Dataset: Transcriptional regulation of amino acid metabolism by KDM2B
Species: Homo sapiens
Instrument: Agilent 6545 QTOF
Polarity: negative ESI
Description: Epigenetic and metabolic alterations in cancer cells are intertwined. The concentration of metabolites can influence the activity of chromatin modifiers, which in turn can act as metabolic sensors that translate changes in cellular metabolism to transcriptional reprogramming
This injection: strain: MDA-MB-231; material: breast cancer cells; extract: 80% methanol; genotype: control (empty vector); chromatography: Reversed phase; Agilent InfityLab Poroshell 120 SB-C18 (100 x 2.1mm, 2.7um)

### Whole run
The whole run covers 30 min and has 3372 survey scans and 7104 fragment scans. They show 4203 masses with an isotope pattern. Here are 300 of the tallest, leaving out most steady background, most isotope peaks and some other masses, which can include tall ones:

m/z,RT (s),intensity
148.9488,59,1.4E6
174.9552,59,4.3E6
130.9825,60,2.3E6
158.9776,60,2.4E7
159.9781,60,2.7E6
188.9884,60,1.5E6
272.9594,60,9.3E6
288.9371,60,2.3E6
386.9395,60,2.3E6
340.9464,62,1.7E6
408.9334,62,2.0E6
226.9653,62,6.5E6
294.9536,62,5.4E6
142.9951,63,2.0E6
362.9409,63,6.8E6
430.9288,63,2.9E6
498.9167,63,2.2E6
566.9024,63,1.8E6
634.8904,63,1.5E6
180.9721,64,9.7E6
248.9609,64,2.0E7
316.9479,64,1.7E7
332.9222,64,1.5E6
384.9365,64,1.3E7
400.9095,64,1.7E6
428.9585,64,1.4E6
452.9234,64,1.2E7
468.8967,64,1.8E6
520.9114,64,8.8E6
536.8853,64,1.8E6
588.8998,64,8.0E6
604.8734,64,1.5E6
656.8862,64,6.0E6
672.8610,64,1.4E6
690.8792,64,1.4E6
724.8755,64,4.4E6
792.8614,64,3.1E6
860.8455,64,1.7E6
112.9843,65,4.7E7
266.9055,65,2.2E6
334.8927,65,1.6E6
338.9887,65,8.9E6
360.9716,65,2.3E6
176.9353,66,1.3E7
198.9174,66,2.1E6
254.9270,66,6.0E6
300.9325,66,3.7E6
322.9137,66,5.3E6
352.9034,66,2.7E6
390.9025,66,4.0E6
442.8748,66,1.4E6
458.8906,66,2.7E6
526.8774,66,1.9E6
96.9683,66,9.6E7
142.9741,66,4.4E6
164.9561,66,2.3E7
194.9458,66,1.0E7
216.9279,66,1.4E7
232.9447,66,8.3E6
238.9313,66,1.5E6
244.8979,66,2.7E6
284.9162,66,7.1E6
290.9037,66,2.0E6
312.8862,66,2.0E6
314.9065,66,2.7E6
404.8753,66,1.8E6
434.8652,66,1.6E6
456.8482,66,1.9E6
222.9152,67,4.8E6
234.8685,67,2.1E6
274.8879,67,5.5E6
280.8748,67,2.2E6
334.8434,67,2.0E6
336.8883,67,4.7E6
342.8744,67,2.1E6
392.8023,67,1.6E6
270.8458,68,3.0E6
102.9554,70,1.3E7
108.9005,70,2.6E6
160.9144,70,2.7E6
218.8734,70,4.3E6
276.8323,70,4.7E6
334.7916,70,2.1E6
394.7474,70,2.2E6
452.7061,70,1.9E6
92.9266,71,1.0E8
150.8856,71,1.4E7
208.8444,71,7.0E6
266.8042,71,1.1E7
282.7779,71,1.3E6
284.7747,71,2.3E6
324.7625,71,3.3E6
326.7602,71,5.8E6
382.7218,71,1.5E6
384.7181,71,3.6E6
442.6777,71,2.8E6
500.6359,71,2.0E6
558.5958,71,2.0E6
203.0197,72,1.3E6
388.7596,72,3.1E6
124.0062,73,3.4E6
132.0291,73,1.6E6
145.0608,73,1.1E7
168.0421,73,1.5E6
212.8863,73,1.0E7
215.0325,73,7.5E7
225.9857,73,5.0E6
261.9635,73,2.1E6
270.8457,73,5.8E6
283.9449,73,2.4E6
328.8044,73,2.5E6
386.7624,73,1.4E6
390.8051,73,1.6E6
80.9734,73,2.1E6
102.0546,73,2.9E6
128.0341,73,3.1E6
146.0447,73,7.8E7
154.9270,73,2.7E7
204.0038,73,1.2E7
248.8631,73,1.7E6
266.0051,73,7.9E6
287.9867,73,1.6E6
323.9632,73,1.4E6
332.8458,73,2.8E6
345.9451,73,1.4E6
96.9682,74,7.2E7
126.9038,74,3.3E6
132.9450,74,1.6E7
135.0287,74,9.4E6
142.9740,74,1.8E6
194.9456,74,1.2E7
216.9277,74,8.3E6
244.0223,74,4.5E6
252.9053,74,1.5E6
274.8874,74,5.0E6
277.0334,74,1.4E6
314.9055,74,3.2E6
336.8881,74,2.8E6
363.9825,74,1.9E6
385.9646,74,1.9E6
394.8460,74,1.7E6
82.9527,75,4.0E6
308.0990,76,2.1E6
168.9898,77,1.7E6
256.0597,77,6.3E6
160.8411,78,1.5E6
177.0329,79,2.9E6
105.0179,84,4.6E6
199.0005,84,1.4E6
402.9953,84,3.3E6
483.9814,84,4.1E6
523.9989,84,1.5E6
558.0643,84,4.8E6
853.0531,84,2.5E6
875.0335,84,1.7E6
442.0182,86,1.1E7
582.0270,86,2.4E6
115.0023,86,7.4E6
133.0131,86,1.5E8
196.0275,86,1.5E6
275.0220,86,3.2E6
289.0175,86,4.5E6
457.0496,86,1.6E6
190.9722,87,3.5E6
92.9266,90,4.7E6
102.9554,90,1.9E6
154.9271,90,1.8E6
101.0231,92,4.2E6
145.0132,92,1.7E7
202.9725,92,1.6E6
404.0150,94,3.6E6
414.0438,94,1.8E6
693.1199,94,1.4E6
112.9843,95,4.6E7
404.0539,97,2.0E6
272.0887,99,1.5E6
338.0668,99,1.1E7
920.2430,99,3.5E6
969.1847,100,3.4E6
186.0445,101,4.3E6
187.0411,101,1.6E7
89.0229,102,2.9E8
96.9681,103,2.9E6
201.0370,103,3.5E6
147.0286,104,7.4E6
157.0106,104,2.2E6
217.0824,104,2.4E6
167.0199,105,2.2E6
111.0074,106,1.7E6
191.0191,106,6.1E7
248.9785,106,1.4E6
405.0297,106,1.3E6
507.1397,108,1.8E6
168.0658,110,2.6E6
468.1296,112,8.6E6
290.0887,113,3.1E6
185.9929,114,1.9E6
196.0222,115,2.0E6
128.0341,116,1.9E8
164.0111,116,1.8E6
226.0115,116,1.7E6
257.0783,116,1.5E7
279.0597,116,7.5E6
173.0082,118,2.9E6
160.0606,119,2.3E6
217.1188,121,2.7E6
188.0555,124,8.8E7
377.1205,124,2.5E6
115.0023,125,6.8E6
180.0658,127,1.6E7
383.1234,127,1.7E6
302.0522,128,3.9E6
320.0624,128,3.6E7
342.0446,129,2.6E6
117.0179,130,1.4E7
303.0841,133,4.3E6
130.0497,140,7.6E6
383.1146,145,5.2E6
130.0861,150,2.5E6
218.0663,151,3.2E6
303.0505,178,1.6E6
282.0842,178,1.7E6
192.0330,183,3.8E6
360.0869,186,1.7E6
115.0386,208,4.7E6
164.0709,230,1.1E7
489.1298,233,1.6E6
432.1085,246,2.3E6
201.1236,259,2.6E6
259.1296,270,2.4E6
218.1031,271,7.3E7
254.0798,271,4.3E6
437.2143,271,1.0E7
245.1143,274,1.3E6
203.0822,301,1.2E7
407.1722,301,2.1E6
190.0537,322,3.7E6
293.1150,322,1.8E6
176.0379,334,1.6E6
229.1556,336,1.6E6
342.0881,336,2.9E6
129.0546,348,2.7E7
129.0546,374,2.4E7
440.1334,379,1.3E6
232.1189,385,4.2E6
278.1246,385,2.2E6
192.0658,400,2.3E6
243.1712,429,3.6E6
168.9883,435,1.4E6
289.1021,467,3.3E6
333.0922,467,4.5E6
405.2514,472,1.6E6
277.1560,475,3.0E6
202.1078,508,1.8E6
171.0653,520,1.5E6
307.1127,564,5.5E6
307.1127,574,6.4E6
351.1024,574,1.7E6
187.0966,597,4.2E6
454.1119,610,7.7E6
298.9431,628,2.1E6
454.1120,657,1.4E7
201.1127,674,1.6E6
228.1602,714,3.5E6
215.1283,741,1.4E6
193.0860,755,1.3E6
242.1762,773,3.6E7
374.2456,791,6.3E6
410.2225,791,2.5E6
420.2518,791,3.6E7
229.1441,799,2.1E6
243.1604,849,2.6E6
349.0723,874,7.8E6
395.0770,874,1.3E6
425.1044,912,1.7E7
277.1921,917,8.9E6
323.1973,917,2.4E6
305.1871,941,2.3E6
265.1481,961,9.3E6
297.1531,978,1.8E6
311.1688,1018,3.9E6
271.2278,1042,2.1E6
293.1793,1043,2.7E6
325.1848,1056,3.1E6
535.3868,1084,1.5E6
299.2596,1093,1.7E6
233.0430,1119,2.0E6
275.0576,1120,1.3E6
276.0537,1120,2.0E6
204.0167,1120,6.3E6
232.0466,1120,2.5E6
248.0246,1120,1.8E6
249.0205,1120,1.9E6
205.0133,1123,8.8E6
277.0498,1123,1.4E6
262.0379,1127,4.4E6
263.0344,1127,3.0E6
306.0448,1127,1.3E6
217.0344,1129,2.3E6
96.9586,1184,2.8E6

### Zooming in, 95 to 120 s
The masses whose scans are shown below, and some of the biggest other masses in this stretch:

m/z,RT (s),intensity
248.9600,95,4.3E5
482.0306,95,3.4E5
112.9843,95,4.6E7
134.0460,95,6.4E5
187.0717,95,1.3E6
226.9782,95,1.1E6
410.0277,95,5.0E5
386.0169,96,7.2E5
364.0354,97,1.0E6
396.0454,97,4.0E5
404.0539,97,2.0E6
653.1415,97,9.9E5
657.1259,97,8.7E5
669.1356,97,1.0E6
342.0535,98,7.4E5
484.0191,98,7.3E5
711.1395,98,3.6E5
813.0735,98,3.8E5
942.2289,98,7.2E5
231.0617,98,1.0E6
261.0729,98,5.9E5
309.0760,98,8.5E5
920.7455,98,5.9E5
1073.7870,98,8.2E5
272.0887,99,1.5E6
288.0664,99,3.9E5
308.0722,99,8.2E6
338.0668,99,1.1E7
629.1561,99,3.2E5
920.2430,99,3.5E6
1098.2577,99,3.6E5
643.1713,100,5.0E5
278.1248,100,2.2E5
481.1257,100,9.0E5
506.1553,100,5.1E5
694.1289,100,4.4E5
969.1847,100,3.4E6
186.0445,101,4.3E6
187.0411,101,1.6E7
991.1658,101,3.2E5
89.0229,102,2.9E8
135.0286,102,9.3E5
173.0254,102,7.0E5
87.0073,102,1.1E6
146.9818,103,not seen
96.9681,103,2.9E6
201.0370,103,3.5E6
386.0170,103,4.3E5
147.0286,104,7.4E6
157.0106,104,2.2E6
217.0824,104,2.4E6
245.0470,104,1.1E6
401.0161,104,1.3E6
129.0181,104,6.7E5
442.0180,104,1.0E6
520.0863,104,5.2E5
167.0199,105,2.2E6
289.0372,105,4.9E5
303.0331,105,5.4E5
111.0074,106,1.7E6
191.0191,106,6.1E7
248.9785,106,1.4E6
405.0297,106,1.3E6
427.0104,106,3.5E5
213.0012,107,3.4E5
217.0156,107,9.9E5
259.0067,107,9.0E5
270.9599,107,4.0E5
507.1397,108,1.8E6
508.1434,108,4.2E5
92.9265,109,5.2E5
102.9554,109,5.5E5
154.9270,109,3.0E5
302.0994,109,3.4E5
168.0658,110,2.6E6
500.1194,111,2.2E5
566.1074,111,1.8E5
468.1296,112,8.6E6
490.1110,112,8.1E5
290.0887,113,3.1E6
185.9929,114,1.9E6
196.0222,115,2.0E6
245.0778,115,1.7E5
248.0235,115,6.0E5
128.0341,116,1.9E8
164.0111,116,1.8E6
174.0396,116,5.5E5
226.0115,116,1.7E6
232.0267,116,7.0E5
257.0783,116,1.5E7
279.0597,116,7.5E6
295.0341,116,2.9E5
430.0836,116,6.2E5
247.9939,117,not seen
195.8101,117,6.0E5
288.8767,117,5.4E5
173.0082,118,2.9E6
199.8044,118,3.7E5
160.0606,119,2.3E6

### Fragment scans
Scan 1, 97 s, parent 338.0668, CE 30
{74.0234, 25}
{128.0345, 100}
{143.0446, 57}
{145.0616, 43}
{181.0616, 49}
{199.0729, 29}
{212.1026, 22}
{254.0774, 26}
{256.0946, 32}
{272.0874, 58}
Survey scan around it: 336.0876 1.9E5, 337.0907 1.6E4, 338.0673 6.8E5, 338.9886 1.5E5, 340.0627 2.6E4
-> Fragment formulas: 272.0874 C10H14N3O6-, 145.0616 C5H9N2O3-, 143.0446 C5H7N2O3-, 128.0345 C5H6NO3-. [M-H]- of C10H17N3O8S; probably NC(CCC(=O)NC(CS(=O)O)C(=O)NCC(=O)O)C(=O)O or a near isomer. Likely class: Carboxylic acids and derivatives.

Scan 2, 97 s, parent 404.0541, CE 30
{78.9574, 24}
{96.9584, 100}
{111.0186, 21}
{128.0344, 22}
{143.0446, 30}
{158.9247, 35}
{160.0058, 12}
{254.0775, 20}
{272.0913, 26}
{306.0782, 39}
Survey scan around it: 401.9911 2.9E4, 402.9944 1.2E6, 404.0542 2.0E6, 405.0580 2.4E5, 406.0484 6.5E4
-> No confident match or formula.

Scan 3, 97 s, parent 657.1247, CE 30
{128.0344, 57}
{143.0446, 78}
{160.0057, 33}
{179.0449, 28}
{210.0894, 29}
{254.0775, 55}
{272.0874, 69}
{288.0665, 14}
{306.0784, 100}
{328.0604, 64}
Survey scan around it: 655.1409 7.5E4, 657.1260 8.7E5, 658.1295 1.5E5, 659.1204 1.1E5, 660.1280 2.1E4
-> The ion at 328.0604 would be the monomer if this is a proton-bound dimer.

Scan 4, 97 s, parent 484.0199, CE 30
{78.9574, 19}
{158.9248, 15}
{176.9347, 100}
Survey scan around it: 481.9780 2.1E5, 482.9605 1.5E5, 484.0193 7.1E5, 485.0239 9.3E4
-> Likely inorganic or metal-containing ion.

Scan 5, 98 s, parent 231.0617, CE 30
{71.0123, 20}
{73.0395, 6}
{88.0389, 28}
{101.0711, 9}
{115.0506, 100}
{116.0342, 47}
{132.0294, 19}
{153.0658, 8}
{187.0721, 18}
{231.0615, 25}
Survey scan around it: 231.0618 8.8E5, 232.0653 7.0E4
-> Assigned ions: 116.0342 C4H6NO3-, 115.0506 C4H7N2O2-. [M-H]- of C8H12N2O6; probably 2-[(2-acetamidoacetyl)amino]butanedioic acid, CC(=O)NCC(=O)NC(CC(=O)O)C(=O)O or a near isomer. Likely class: Carboxylic acids and derivatives.

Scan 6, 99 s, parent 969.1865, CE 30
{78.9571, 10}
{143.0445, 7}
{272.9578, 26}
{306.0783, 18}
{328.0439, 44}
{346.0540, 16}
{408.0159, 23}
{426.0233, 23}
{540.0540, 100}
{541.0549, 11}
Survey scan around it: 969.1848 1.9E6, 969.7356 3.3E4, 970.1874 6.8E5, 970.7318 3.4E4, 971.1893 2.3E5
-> Unassigned.

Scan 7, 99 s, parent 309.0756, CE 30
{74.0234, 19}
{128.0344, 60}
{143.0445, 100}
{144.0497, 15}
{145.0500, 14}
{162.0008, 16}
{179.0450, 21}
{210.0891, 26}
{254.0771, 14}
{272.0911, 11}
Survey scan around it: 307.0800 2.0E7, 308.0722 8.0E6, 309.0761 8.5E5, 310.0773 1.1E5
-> Unassigned.

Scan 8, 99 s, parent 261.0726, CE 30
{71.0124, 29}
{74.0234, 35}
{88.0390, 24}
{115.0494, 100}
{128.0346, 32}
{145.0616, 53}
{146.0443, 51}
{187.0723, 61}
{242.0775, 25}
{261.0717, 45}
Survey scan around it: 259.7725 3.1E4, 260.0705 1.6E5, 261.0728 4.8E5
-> Ion formula probably C9H13N2O7-. Another ion of the same compound would help confirm this.

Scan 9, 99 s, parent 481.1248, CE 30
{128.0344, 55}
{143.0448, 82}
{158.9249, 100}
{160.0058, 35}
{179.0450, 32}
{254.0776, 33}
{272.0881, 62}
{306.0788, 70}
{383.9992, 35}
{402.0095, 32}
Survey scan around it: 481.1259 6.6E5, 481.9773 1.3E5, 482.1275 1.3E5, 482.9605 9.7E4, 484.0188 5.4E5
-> Not annotated.

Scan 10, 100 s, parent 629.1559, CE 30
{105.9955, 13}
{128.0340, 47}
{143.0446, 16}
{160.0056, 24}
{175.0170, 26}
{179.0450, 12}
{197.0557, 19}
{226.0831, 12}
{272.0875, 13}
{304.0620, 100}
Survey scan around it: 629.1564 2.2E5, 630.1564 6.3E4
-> Unknown.

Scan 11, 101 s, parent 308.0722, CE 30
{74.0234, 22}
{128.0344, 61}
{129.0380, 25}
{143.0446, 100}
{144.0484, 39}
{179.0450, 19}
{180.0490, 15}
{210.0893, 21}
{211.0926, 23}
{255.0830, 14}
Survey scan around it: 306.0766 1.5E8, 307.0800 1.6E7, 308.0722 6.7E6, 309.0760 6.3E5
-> Not annotated.

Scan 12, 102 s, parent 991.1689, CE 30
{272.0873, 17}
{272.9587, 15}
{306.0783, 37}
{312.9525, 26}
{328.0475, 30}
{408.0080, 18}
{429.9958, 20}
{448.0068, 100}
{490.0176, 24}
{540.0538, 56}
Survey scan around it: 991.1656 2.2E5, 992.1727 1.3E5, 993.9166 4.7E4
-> No confident match or formula.

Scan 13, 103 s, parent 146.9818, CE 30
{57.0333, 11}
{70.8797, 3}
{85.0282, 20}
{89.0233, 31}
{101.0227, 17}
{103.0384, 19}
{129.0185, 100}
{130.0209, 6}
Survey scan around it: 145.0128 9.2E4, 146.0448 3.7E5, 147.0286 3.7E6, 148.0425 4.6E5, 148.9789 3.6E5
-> Unknown.

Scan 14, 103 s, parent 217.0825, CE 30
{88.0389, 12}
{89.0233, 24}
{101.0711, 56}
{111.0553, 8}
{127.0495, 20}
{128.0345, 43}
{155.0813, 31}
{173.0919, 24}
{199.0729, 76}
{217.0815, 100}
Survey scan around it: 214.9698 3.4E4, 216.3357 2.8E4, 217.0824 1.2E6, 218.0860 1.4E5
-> Mass differences fit CO2 to 173.0919, C5H7NO3 to 88.0389. Peaks explained: 155.0813 C7H11N2O2-, 128.0345 C5H6NO3-, 101.0711 C4H9N2O-. Composition C8H13N2O5-; not identified further. Likely class: Carboxylic acids and derivatives.

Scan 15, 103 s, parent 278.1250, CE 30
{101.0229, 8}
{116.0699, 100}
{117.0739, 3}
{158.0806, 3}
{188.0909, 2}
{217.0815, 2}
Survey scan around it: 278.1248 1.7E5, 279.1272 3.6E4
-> Ion formula probably C11H20NO7-. This spectrum alone may not be enough to confirm it.

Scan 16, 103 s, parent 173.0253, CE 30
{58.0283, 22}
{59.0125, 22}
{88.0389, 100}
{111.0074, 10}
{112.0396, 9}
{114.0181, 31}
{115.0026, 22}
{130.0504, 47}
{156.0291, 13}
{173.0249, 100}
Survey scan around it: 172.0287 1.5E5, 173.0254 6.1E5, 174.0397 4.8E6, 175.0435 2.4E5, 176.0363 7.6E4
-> Unassigned.

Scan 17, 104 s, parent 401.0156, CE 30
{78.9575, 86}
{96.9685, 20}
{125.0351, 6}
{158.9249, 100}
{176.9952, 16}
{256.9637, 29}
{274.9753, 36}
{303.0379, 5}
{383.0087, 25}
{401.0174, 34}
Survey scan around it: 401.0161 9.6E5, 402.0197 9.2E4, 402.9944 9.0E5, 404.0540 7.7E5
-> Composition C10H15N2O11P2-; not identified further.

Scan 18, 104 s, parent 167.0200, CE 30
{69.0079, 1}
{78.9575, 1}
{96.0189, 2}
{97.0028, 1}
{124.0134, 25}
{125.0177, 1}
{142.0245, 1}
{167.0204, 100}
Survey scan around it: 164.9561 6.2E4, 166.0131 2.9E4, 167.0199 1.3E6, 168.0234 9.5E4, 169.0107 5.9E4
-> Mass differences fit HNCO to 124.0134.

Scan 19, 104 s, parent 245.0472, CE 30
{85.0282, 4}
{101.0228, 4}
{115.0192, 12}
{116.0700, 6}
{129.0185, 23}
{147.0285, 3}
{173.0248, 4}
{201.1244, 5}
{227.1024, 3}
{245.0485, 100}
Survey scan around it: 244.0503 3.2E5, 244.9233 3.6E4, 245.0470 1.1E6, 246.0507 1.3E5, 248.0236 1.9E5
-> Unassigned.

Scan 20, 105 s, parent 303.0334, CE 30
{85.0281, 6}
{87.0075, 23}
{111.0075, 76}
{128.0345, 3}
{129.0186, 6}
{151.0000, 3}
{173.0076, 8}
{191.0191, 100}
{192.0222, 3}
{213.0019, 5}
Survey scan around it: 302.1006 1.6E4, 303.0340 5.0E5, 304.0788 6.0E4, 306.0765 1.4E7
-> Unassigned.

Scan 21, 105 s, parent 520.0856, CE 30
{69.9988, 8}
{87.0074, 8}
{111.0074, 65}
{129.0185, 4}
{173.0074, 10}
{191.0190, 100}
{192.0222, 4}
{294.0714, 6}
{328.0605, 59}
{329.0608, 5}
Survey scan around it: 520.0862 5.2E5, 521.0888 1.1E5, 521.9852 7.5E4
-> Unassigned.

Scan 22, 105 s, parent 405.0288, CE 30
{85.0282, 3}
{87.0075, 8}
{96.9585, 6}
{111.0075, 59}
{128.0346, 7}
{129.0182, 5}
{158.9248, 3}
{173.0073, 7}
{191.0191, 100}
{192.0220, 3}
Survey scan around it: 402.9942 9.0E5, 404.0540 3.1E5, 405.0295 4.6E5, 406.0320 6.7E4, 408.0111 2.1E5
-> Not annotated.

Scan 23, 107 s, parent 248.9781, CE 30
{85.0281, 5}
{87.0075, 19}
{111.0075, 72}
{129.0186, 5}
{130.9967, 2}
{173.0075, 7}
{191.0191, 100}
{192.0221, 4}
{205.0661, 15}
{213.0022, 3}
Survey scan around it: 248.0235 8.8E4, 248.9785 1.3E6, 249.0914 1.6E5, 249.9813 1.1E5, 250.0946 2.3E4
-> Unassigned.

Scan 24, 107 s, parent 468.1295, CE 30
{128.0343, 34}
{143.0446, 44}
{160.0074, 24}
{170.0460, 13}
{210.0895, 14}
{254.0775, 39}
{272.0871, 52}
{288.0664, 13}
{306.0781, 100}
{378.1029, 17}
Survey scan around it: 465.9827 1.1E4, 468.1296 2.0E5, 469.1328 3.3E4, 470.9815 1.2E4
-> Fragments: 272.0871 C10H14N3O6-, 210.0895 C6H16N3O3S-, 143.0446 C5H7N2O3-, 128.0343 C5H6NO3-. C16H26N3O11S-; most likely C16H27N3O11S as [M-H]-. No structure assigned. Likely class: Carboxylic acids and derivatives.

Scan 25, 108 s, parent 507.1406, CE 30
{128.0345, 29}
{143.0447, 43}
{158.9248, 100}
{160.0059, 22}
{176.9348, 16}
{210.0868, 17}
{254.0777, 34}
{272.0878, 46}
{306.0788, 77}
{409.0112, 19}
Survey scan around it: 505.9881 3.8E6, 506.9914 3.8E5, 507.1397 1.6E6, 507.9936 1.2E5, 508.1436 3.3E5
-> Unknown.

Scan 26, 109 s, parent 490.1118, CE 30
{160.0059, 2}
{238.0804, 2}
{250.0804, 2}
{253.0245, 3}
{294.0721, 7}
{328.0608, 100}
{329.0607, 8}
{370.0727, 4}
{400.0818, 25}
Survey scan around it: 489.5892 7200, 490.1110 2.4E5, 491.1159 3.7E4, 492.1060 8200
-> Elutes with scan 24, and the two masses fit one molecule, C16H27N3O11S, as [M-H]- there and [M+Na-2H]- here. So this ion is probably C16H25N3NaO11S-.

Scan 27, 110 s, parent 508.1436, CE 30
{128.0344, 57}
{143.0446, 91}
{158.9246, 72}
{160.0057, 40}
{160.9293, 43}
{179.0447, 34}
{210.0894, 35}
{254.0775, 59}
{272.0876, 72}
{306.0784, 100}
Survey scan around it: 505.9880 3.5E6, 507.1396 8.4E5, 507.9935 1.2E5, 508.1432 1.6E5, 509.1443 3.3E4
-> Unassigned.

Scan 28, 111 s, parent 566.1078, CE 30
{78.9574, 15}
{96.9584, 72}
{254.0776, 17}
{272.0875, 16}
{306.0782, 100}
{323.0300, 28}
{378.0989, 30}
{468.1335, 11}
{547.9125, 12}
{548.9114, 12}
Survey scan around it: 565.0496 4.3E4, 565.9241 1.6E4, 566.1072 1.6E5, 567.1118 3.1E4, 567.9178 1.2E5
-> No confident match or formula.

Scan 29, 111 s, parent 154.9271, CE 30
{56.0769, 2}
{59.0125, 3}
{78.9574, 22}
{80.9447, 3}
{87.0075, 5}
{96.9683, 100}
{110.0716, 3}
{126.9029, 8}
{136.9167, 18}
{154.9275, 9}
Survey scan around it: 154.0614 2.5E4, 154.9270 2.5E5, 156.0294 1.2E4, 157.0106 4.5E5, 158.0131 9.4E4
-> Likely inorganic or metal-containing ion.

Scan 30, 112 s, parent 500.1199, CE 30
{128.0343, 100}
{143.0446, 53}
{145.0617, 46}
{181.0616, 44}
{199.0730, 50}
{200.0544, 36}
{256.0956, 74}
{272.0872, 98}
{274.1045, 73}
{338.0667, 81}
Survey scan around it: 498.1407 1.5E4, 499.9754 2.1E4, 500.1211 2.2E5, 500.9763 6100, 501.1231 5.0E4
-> Unknown.

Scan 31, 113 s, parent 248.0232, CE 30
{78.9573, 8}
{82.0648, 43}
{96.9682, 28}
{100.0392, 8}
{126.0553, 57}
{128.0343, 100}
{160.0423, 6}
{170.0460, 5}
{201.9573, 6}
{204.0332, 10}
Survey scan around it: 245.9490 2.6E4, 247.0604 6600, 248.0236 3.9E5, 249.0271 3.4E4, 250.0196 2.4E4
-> Assigned ions: 160.0423 C6H10NO2S-, 128.0343 C5H6NO3-, 126.0553 C6H8NO2-, 100.0392 C4H6NO2-, 82.0648 C5H8N-. Ion formula probably C8H10NO6S-.

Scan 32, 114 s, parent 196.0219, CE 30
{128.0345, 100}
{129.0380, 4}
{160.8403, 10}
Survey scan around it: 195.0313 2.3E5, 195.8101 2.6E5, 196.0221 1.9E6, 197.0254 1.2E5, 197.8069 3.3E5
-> Likely inorganic or metal-containing ion. A better scan would help confirm this.

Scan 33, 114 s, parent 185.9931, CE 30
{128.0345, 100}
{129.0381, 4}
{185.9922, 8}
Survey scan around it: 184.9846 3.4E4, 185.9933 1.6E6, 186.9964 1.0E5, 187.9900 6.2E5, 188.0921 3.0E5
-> Ion formula probably C5H6ClNNaO3-. Another ion of the same compound would help confirm this.

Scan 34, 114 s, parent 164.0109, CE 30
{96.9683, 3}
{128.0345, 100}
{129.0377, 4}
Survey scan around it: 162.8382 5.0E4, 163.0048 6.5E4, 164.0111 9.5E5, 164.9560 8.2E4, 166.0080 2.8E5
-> Ion formula probably C5H7ClNO3-.
Ranked candidates for C5H7NO3 [M+Cl]-: Pyroglutamic acid, O=C1CCC(C(=O)O)N1 0.13; something else 0.87

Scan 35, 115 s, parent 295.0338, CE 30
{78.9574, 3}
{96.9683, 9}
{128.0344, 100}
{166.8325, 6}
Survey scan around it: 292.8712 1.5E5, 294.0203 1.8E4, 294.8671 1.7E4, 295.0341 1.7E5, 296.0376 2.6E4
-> Candidate ion formulas, none certain: C8H12N2O8P- 0.36.

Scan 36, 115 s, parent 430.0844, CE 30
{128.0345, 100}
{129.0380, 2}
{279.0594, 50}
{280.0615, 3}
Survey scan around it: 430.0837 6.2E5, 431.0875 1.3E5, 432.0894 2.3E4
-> Candidate ion formulas, none certain: C21H15F3N3O2S- 0.75. If right, neutral C21H16F3N3O2S, [M-H]-.

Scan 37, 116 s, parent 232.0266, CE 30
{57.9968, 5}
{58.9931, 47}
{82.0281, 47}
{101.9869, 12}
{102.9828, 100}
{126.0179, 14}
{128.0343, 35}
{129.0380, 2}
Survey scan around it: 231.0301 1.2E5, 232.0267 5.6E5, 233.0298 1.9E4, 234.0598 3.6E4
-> Mass differences fit C5H7NO3 to 102.9828.

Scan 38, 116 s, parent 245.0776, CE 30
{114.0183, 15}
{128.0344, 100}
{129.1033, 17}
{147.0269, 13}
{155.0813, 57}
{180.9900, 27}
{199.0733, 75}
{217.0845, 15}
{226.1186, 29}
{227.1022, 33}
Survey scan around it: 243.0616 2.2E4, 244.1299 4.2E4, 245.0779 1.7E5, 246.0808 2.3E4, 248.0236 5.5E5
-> Fragment formulas: 155.0813 C7H11N2O2-, 128.0344 C5H6NO3-, 114.0183 C4H4NO3-. Ion formula probably C9H13N2O6-.

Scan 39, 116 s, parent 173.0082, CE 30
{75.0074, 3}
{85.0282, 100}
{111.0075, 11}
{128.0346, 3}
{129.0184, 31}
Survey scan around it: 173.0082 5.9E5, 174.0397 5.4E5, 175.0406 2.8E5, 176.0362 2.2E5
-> Mass differences fit CO2 to 129.0184. Assigned ions: 129.0184 C5H5O4-, 111.0075 C5H3O3-, 85.0282 C4H5O2-. Likely Aconitic acid, O=C(O)C=C(CC(=O)O)C(=O)O (C6H6O6, [M-H]-). Likely class: Carboxylic acids and derivatives.
Ranked candidates for C6H6O6 [M-H]-: Aconitic acid, O=C(O)C=C(CC(=O)O)C(=O)O 0.88; something else 0.12

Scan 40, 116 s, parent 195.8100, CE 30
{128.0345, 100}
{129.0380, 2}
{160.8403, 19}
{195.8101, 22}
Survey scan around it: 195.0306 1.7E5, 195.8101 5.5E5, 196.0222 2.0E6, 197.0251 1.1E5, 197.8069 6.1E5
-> Likely inorganic or metal-containing ion. A better scan would help confirm this. The spectrum may be mixed.

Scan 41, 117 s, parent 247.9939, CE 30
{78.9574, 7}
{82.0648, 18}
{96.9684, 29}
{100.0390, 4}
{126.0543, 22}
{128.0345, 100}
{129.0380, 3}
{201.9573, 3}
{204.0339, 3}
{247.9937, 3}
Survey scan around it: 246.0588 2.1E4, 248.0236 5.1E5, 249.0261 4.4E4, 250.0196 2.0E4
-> C5H8NNaO7P-; most likely C5H10NO7P as [M+Na-2H]-. No structure assigned. Another ion of the same compound would help confirm this.

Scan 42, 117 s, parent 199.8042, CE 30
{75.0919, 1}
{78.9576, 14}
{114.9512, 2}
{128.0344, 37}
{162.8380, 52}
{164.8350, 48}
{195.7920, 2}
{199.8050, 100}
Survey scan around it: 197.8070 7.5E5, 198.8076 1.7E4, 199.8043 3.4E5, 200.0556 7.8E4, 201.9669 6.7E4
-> Likely inorganic or metal-containing ion.

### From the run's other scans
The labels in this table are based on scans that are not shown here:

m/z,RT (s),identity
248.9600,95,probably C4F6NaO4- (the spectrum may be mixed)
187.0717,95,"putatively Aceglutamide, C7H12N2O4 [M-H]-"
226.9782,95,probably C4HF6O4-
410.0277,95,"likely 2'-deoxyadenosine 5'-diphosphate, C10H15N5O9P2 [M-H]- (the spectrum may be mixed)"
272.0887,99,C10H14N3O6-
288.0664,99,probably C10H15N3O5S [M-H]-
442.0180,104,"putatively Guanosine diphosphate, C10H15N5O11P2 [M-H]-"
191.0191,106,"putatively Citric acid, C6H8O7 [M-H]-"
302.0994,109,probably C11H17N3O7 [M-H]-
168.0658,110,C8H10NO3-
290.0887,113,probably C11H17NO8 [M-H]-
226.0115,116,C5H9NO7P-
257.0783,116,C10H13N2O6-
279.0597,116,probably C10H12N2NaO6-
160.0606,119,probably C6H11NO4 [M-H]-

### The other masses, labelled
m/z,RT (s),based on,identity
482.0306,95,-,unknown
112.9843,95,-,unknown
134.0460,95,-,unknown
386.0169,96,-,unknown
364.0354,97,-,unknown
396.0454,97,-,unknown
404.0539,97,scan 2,unknown
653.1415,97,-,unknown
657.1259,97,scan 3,unknown
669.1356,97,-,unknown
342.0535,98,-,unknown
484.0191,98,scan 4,probably an inorganic or metal-containing ion
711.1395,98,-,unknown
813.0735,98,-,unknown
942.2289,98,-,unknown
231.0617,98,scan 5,"likely 2-[(2-acetamidoacetyl)amino]butanedioic acid or an isomer, C8H12N2O6 [M-H]-"
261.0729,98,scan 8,tentatively C9H13N2O7-
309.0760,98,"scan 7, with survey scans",probably an isotope peak of 306.0765
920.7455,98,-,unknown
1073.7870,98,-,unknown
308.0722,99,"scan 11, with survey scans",probably an isotope peak of 306.0765
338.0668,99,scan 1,"likely NC(CCC(=O)NC(CS(=O)O)C(=O)NCC(=O)O)C(=O)O or an isomer, C10H17N3O8S [M-H]-"
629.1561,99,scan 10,unknown
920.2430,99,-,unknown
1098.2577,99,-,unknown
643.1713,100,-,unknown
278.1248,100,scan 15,tentatively C11H20NO7-
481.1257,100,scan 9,unknown
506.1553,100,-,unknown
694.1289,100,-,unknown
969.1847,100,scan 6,unknown
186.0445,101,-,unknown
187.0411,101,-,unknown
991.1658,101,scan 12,unknown
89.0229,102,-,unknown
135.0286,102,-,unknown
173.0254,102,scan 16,unknown
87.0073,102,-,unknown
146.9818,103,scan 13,unknown
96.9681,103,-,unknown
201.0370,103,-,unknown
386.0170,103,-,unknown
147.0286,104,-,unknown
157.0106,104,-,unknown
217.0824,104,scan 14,C8H13N2O5-
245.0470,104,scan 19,unknown
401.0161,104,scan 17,probably C10H15N2O11P2-
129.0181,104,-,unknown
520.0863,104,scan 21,unknown
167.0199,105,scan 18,unknown
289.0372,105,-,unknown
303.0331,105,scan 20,unknown
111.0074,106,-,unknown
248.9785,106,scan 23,unknown
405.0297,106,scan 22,unknown
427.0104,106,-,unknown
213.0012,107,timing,probably [M+Na-2H]- of the molecule that gives 191.0191 (putatively Citric acid)
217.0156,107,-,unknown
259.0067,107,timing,probably [M-H+HCOONa]- of the molecule that gives 191.0191 (putatively Citric acid)
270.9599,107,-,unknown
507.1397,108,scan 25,unknown
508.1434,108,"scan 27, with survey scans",probably an isotope peak of 507.1397
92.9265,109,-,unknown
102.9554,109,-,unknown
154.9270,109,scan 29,probably an inorganic or metal-containing ion
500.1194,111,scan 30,unknown
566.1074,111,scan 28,unknown
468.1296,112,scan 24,probably C16H27N3O11S [M-H]-
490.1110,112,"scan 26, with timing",probably [M+Na-2H]- of the molecule that gives 468.1296 (C16H27N3O11S)
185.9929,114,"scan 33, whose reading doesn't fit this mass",unknown
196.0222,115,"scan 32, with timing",probably [M-H+HCOONa]- of the molecule that gives 164.0111 (tentatively C5H7NO3)
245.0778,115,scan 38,tentatively C9H13N2O6-
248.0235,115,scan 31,tentatively C8H10NO6S-
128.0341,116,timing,probably [M-H]- of the molecule that gives 164.0111 (tentatively C5H7NO3)
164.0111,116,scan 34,"tentatively C5H7ClNO3-, which with 128.0341, 174.0396 and 196.0222 fits [M+Cl]- of C5H7NO3"
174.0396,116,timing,probably [M+HCOO]- of the molecule that gives 164.0111 (tentatively C5H7NO3)
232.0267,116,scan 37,unknown
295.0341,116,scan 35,unknown
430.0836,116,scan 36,unknown
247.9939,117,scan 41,"probably C5H10NO7P [M+Na-2H]- (not in the survey scan, so doubtful)"
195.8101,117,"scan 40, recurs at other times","probably an inorganic or metal-containing ion (perhaps background, or a peak's tail)"
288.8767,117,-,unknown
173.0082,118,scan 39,"likely Aconitic acid, C6H6O6 [M-H]-"
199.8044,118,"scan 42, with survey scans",probably an isotope peak of 197.8070

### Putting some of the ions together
- At 106 s, 3 masses probably come from one molecule, putatively Citric acid (C6H8O7): 191.0191 [M-H]-, 213.0012 [M+Na-2H]- and 259.0067 [M-H+HCOONa]-.
- At 112 s, 2 masses probably come from one molecule, C16H27N3O11S: 468.1296 [M-H]- and 490.1110 [M+Na-2H]-.
- At 116 s, 4 masses probably come from one molecule, C5H7NO3: 164.0111 [M+Cl]-, 128.0341 [M-H]-, 174.0396 [M+HCOO]- and 196.0222 [M-H+HCOONa]-.